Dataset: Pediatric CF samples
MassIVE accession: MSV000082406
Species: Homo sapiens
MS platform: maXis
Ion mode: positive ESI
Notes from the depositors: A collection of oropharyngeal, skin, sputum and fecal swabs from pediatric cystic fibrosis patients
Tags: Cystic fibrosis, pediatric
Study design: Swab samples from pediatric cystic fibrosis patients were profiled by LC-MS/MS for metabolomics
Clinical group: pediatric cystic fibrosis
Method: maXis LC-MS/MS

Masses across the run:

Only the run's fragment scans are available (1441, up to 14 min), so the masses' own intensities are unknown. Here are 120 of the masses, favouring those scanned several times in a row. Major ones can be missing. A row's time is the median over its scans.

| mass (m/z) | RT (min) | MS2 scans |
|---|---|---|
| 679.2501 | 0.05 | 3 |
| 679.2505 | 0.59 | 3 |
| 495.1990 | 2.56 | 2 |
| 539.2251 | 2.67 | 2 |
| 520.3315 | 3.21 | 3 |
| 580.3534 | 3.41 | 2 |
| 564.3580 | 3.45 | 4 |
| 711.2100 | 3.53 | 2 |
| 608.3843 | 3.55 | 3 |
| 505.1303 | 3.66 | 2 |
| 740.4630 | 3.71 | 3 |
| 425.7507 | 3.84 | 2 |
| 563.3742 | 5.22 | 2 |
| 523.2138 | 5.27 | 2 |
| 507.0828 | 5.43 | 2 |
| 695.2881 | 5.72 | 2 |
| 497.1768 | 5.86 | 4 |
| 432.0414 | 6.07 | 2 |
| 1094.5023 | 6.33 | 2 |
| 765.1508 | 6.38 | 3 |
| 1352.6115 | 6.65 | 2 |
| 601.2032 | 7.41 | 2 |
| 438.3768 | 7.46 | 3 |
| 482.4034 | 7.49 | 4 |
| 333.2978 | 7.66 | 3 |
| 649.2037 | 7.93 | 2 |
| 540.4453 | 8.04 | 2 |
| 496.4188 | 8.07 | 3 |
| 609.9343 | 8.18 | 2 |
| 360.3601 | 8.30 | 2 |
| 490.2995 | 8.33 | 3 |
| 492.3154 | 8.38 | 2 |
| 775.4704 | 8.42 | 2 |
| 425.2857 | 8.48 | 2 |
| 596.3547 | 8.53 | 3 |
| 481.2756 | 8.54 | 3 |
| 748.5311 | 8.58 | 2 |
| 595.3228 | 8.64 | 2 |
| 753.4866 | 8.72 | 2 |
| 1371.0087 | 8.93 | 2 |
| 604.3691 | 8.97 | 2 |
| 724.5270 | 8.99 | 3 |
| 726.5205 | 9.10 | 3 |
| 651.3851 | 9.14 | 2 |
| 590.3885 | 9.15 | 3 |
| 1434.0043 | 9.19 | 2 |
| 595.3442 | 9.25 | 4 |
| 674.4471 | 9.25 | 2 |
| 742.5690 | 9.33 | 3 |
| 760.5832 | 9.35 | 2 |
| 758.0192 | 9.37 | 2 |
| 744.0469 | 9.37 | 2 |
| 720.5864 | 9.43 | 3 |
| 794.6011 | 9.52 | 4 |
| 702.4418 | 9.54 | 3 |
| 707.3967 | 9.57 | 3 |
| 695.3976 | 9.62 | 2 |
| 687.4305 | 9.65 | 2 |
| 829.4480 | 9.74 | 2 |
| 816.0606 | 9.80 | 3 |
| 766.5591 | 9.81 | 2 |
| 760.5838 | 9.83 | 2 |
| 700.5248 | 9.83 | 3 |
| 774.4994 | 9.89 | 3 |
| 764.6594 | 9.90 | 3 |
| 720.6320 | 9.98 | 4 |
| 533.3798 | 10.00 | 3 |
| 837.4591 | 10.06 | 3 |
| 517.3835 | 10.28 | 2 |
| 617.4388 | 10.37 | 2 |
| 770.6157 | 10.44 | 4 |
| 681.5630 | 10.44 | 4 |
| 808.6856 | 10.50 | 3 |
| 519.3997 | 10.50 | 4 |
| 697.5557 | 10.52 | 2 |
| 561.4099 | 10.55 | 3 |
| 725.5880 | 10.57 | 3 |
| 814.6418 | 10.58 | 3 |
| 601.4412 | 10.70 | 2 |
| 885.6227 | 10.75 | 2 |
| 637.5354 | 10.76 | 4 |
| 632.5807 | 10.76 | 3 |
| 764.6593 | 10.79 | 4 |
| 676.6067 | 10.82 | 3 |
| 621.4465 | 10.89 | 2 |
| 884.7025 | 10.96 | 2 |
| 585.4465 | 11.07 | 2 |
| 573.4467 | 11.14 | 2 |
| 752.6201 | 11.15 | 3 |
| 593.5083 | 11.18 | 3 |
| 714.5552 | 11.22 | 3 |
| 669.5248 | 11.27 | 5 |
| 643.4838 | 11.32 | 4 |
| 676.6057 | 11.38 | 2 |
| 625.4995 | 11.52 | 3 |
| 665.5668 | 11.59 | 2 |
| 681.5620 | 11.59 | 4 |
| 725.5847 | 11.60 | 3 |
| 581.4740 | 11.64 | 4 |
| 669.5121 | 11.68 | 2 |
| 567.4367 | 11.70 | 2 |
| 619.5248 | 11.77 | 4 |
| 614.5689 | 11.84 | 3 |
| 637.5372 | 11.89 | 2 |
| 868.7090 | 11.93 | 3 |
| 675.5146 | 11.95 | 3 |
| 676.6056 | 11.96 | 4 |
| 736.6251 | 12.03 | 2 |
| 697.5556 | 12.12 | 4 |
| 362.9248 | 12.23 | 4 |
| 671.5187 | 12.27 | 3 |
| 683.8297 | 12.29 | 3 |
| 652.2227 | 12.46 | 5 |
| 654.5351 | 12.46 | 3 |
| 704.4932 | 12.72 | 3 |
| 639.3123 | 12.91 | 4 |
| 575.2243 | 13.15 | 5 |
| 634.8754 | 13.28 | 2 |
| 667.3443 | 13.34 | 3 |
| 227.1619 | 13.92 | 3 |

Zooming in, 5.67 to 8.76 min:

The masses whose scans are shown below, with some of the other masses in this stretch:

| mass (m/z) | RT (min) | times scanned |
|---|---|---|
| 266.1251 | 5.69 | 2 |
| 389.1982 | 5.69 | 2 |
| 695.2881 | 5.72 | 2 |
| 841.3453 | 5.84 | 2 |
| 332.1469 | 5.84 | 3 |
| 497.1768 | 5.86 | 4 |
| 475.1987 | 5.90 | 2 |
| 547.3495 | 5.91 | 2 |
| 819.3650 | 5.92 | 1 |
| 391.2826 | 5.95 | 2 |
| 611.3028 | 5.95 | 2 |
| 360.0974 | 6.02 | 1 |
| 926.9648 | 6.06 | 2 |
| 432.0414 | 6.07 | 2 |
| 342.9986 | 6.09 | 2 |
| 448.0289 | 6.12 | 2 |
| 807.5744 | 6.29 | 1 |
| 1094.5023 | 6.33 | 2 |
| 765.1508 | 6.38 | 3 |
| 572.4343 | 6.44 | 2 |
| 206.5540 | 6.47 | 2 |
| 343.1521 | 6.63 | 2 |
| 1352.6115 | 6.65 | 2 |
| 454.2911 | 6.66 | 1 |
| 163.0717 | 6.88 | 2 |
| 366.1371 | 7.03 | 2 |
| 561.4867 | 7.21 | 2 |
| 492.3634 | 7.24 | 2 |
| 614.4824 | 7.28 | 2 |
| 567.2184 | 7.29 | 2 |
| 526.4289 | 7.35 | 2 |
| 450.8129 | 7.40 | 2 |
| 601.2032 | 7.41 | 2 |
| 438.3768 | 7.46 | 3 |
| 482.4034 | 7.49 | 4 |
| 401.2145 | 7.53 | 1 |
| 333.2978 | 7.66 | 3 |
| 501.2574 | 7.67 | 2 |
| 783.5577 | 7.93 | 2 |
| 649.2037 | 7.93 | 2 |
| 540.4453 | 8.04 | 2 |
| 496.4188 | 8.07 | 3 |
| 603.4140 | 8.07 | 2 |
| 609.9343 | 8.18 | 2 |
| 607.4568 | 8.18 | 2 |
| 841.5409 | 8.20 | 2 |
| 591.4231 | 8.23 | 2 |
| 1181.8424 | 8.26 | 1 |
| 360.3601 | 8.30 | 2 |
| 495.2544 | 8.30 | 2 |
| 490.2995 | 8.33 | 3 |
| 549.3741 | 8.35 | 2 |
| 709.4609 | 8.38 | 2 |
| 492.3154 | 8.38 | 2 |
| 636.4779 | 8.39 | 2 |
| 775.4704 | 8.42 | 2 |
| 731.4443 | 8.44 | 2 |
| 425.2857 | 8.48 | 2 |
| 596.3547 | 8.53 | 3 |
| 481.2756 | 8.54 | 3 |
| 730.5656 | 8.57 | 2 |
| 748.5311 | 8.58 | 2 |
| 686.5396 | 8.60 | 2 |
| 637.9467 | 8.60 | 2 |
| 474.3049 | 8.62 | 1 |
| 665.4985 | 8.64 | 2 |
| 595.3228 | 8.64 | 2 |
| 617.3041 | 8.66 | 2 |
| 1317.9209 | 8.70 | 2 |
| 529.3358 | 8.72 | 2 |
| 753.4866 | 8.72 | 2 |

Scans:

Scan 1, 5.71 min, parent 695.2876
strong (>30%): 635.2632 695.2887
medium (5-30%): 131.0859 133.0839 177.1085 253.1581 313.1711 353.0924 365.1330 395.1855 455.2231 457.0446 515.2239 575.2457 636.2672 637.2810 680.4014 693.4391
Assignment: Best ion formula, uncertain: C32H48NaO15+.
Fragment ions: 695.2887 = precursor | 635.2632 = C30H44NaO13+ (C2H4O2 lost) | 515.2239 = C26H36NaO9+ (C6H12O6 lost) | 455.2231 = C21H36NaO9+ | 395.1855 = C15H32NaO10+ | 253.1581 = C18H21O+ | 131.0859 = C10H11+

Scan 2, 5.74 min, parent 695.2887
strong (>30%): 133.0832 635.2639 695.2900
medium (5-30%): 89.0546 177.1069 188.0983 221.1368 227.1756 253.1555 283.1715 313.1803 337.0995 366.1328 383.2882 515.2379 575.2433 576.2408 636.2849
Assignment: Best ion formula, uncertain: C32H48NaO15+. A better scan would help confirm this.

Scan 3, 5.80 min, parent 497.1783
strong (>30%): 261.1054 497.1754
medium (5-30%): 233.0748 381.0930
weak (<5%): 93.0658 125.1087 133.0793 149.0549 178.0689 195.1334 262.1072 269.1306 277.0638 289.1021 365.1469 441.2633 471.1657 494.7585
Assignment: Best ion formula, uncertain: C25H30NaO9+. A better scan would help confirm this.

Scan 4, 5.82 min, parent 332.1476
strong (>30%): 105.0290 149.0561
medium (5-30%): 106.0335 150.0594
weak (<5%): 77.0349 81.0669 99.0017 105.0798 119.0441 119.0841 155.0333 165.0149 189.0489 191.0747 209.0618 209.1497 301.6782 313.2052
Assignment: Ion formula C18H22NO5+; adduct and structure open. A better scan would help confirm this. Some main peaks are unassigned, so the spectrum may be mixed.

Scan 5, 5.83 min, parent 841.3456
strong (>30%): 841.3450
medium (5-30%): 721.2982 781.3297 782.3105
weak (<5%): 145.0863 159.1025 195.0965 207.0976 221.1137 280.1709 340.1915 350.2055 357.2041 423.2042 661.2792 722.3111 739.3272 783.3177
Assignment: Best ion formula, uncertain: C38H58NaO19+. A better scan would help confirm this.

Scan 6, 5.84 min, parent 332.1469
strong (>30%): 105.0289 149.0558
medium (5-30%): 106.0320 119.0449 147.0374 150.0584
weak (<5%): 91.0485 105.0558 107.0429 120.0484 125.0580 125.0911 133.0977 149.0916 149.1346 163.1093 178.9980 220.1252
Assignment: Ion formula C18H22NO5+; adduct and structure open. A better scan would help confirm this. Some main peaks are unassigned, so the spectrum may be mixed.

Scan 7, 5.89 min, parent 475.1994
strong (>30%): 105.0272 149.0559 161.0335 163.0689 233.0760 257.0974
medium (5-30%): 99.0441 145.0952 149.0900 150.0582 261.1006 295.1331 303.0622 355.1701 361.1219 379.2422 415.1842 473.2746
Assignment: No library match. Formula: undetermined. Fragments with one fitting formula: 99.0441 C5H7O2+.

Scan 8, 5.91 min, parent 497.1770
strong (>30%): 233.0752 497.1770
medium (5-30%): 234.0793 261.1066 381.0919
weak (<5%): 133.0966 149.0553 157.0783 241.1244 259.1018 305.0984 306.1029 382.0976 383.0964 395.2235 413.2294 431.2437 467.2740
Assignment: Best ion formula, uncertain: C25H30NaO9+. A better scan would help confirm this.

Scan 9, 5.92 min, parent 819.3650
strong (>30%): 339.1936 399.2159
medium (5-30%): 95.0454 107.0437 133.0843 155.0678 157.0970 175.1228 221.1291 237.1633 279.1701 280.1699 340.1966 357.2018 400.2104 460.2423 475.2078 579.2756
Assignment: Best ion formula, uncertain: C38H59O19+. Another ion of the same compound would help confirm this.

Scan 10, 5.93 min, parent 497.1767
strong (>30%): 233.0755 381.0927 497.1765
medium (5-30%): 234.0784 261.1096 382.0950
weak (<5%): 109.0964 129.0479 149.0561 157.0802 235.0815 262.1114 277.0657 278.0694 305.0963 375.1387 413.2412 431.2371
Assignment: Best ion formula, uncertain: C25H30NaO9+. A better scan would help confirm this.

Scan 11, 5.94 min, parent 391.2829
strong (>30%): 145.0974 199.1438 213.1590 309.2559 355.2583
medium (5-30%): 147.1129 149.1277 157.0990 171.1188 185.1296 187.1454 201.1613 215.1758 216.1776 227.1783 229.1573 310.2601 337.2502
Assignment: Ion formula C24H39O4+; adduct and structure open. Some main peaks are unassigned, so the spectrum may be mixed.

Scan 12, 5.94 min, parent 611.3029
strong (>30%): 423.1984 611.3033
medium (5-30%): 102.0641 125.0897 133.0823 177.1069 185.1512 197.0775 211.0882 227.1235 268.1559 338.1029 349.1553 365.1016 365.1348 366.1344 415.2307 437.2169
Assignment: Ion formula C29H48NaO12+; adduct and structure open. A better scan would help confirm this.

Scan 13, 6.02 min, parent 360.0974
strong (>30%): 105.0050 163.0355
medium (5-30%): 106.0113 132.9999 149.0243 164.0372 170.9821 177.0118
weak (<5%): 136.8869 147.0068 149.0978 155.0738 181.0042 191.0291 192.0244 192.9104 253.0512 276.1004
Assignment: Best ion formula, uncertain: C15H19N3NaO4S+.
Fragment ions: 177.0118 = C8H5N2OS+ (C7H14NNaO3 lost) | 170.9821 = C3H4N2NaO3S+ (C12H15NO lost) | 163.0355 = C7H8NaO3+ (C8H11N3OS lost) | 132.9999 = C4H2N2NaO2+ | 105.0050 = C3H2N2NaO+

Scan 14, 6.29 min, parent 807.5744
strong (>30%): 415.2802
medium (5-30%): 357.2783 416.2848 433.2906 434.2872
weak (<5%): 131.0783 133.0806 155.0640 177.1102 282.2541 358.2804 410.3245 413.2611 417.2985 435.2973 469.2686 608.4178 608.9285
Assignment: Ion formula C48H80NaO8+; adduct and structure open. A better scan would help confirm this.
Fragment ions: 433.2906 = C24H42NaO5+ | 415.2802 = C24H40NaO4+ | 357.2783 = C24H37O2+

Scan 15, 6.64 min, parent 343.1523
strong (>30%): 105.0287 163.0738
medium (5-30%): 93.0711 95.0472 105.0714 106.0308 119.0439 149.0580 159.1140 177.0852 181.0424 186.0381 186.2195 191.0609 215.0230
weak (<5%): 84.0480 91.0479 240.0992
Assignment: Best ion formula, uncertain: C20H23O5+. Some main peaks are unassigned, so the spectrum may be mixed.

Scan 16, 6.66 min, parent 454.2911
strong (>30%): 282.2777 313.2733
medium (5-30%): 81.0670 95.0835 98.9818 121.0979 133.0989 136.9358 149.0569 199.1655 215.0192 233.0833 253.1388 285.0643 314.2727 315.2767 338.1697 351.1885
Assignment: Fragments are those of a lysophosphatidylethanolamine. Mass fits LPE 16:0, C21H44NO7P, as [M+H]+. The spectrum gives chain length, not branching or attachment site.
Fragment ions: 313.2733 = C19H37O3+ (C2H8NO4P lost) | 282.2777 = C18H36NO+ (C3H9O6P lost)

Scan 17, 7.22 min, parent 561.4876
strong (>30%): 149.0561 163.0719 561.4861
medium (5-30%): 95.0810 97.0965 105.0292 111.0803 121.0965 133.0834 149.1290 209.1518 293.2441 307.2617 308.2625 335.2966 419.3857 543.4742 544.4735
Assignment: Best ion formula, uncertain: C36H65O4+. A better scan would help confirm this. Some main peaks are unassigned, so the spectrum may be mixed.

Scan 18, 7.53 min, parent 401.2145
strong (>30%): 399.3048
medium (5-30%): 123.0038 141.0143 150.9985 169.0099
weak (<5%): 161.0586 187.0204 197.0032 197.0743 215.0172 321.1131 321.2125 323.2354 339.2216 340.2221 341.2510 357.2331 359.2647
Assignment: Best ion formula, uncertain: C20H33O8+. A better scan would help confirm this. Some main peaks are unassigned, so the spectrum may be mixed.

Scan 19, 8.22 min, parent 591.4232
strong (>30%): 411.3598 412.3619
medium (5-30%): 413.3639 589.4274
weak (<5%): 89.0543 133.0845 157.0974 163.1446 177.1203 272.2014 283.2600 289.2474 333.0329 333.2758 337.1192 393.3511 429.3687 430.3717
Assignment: Ion C35H59O7+, likely [M+H]+ of C35H58O7; structure open.
Candidates for C35H58O7 [M+H]+, with the chance of each: CCC(CCC(C)C1CCC2C3C(=O)C=C4CC(OC5OC(CO)C(O)C(O)C5O)CCC4(C)C3CCC12C)C(C)C 0.47 | something else 0.53
Fragment ions: 411.3598 = C29H47O+ (C6H12O6 lost) | 393.3511 = C29H45+ (C6H14O7 lost)

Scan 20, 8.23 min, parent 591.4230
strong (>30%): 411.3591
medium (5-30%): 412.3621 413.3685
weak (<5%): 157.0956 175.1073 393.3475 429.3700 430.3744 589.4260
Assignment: Ion C35H59O7+, likely [M+H]+ of C35H58O7; structure open.
Candidates for C35H58O7 [M+H]+, with the chance of each: CCC(CCC(C)C1CCC2C3C(=O)C=C4CC(OC5OC(CO)C(O)C(O)C5O)CCC4(C)C3CCC12C)C(C)C 0.47 | something else 0.53
Fragment ions: 411.3591 = C29H47O+ (C6H12O6 lost)

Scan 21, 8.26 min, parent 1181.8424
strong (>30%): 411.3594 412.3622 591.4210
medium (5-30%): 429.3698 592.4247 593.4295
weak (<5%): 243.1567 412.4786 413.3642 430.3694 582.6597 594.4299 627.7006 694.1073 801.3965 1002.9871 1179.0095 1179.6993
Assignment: Appears at about the same time as scan 19, and together they fit one molecule, C35H58O7, as [M+H]+ there and [2M+H]+ here. So this ion is probably C70H117O14+.
Fragment ions: 429.3698 = C29H49O2+ | 411.3594 = C29H47O+

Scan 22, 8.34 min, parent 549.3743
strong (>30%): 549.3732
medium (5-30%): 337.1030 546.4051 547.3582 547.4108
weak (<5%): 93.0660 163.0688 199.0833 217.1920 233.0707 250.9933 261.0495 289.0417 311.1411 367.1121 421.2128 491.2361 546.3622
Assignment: Best ion formula, uncertain: C30H54NaO7+. Another ion of the same compound would help confirm this.

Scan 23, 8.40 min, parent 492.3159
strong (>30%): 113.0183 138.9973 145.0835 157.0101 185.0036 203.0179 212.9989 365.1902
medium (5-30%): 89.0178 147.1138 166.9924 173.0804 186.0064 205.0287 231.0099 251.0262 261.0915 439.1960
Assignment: Ion formula C24H46NO9+; adduct and structure open. A better scan would help confirm this. Some main peaks are unassigned, so the spectrum may be mixed.

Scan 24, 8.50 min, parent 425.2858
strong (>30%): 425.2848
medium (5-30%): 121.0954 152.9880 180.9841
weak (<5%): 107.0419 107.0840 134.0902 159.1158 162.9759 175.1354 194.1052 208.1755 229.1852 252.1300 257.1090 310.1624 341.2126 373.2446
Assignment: Best ion formula, uncertain: C22H42NaO6+. A better scan would help confirm this.

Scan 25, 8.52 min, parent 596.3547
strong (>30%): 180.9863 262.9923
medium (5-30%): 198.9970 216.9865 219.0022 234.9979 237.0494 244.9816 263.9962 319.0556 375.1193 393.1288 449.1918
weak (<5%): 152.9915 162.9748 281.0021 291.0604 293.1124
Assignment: Best ion formula, uncertain: C28H55NO10P+. Another ion of the same compound would help confirm this.

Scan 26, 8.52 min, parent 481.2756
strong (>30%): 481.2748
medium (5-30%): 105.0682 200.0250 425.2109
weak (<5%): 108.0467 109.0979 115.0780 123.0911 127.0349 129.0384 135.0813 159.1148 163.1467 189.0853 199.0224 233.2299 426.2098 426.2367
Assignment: Ion formula C24H42NaO8+; adduct and structure open. Another ion of the same compound would help confirm this.

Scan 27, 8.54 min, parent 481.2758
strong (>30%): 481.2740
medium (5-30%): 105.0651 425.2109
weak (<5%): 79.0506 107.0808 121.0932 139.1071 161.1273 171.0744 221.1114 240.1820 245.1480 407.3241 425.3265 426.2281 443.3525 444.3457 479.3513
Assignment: Ion formula C24H42NaO8+; adduct and structure open. Another ion of the same compound would help confirm this.

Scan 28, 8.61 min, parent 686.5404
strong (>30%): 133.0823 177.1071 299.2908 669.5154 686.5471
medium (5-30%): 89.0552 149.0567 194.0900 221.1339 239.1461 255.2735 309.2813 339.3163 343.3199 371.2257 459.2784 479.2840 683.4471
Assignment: Best ion formula, uncertain: C35H76NO11+. A better scan would help confirm this. Some main peaks are unassigned, so the spectrum may be mixed.

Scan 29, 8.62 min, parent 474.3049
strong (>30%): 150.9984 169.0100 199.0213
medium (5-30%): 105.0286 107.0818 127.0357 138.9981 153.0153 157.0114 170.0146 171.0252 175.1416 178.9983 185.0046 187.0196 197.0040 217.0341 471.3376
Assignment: Best ion formula, uncertain: C24H44NO8+. A better scan would help confirm this. Some main peaks are unassigned, so the spectrum may be mixed.

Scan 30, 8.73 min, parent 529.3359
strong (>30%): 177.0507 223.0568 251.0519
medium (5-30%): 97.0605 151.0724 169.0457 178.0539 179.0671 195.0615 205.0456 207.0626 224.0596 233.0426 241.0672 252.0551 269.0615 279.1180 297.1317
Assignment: Best ion formula, uncertain: C28H49O9+. Another ion of the same compound would help confirm this. Some main peaks are unassigned, so the spectrum may be mixed.

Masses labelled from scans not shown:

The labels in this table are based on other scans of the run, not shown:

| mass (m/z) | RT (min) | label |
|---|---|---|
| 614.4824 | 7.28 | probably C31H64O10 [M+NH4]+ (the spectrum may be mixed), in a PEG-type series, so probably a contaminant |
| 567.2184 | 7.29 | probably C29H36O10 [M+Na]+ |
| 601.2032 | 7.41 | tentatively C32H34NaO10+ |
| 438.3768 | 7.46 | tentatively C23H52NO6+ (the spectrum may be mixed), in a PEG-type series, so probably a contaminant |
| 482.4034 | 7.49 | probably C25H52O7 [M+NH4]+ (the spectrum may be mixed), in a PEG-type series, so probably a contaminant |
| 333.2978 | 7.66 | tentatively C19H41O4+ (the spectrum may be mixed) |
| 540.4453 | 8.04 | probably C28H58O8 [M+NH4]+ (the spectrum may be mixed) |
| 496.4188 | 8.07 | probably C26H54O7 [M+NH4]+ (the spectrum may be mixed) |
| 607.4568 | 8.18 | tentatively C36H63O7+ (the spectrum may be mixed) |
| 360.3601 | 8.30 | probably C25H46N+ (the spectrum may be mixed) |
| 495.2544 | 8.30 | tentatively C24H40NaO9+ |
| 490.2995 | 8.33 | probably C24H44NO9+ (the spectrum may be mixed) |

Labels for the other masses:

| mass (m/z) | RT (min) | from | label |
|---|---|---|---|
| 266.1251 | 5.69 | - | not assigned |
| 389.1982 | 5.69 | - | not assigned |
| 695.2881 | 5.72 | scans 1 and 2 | tentatively C32H48NaO15+ |
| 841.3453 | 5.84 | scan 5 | tentatively C38H58NaO19+ |
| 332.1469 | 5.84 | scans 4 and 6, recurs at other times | probably C18H22NO5+ (the spectrum may be mixed) (perhaps background, or a peak's tail) |
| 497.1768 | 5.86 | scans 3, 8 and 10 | tentatively C25H30NaO9+ |
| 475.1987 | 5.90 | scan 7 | not assigned |
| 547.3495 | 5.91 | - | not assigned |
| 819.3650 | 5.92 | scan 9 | tentatively C38H59O19+ |
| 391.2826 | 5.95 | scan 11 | probably C24H39O4+ (the spectrum may be mixed) |
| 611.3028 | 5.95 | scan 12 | probably C29H48NaO12+ |
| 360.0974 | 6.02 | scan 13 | tentatively C15H19N3NaO4S+ |
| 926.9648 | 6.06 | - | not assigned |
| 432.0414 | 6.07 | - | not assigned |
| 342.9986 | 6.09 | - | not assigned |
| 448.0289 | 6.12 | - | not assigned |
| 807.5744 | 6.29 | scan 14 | probably C48H80NaO8+ |
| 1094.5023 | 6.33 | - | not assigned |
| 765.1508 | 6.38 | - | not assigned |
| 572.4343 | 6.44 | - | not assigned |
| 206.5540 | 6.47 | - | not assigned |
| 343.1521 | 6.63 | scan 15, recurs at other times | tentatively C20H23O5+ (the spectrum may be mixed) (perhaps background, or a peak's tail) |
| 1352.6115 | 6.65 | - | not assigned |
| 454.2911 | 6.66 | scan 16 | LPE 16:0, C21H44NO7P [M+H]+ |
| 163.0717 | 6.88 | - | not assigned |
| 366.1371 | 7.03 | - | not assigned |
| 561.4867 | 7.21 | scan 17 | tentatively C36H65O4+ (the spectrum may be mixed) |
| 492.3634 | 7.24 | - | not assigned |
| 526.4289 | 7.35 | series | likely an ethoxylated polymer, in a series 44.026 Da apart in neutral mass |
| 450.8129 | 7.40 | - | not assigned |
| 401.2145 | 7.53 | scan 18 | tentatively C20H33O8+ (the spectrum may be mixed) |
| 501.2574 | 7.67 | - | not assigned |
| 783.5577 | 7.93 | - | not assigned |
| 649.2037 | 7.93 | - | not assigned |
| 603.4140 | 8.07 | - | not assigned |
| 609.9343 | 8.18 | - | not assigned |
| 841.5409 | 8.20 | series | likely an ethoxylated polymer, in a series 44.026 Da apart in neutral mass |
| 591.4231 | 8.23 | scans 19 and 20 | probably C35H58O7 [M+H]+ |
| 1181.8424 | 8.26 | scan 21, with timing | probably [2M+H]+ of the molecule that gives 591.4231 (C35H58O7) |
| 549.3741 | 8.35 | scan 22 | tentatively C30H54NaO7+ |
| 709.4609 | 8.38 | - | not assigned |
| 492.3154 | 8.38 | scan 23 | probably C24H46NO9+ (the spectrum may be mixed) |
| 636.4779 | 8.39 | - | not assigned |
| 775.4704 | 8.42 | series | likely an ethoxylated polymer, in a series 44.026 Da apart in neutral mass |
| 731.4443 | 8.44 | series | likely an ethoxylated polymer, in a series 44.026 Da apart in neutral mass |
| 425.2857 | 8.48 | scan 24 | tentatively C22H42NaO6+ |
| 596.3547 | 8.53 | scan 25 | tentatively C28H55NO10P+ |
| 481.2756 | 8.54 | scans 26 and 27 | probably C24H42NaO8+ |
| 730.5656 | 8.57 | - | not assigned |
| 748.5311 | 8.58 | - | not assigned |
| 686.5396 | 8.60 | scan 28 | tentatively C35H76NO11+ (the spectrum may be mixed) |
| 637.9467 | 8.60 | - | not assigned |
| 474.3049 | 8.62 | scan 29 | tentatively C24H44NO8+ (the spectrum may be mixed) |
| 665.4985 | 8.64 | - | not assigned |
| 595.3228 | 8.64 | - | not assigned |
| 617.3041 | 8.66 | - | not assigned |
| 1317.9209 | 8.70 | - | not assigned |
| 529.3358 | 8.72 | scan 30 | tentatively C28H49O9+ (the spectrum may be mixed) |
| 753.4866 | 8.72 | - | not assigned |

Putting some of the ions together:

- At 8.23 min, 2 masses probably come from one molecule, C35H58O7: 591.4231 [M+H]+ and 1181.8424 [2M+H]+.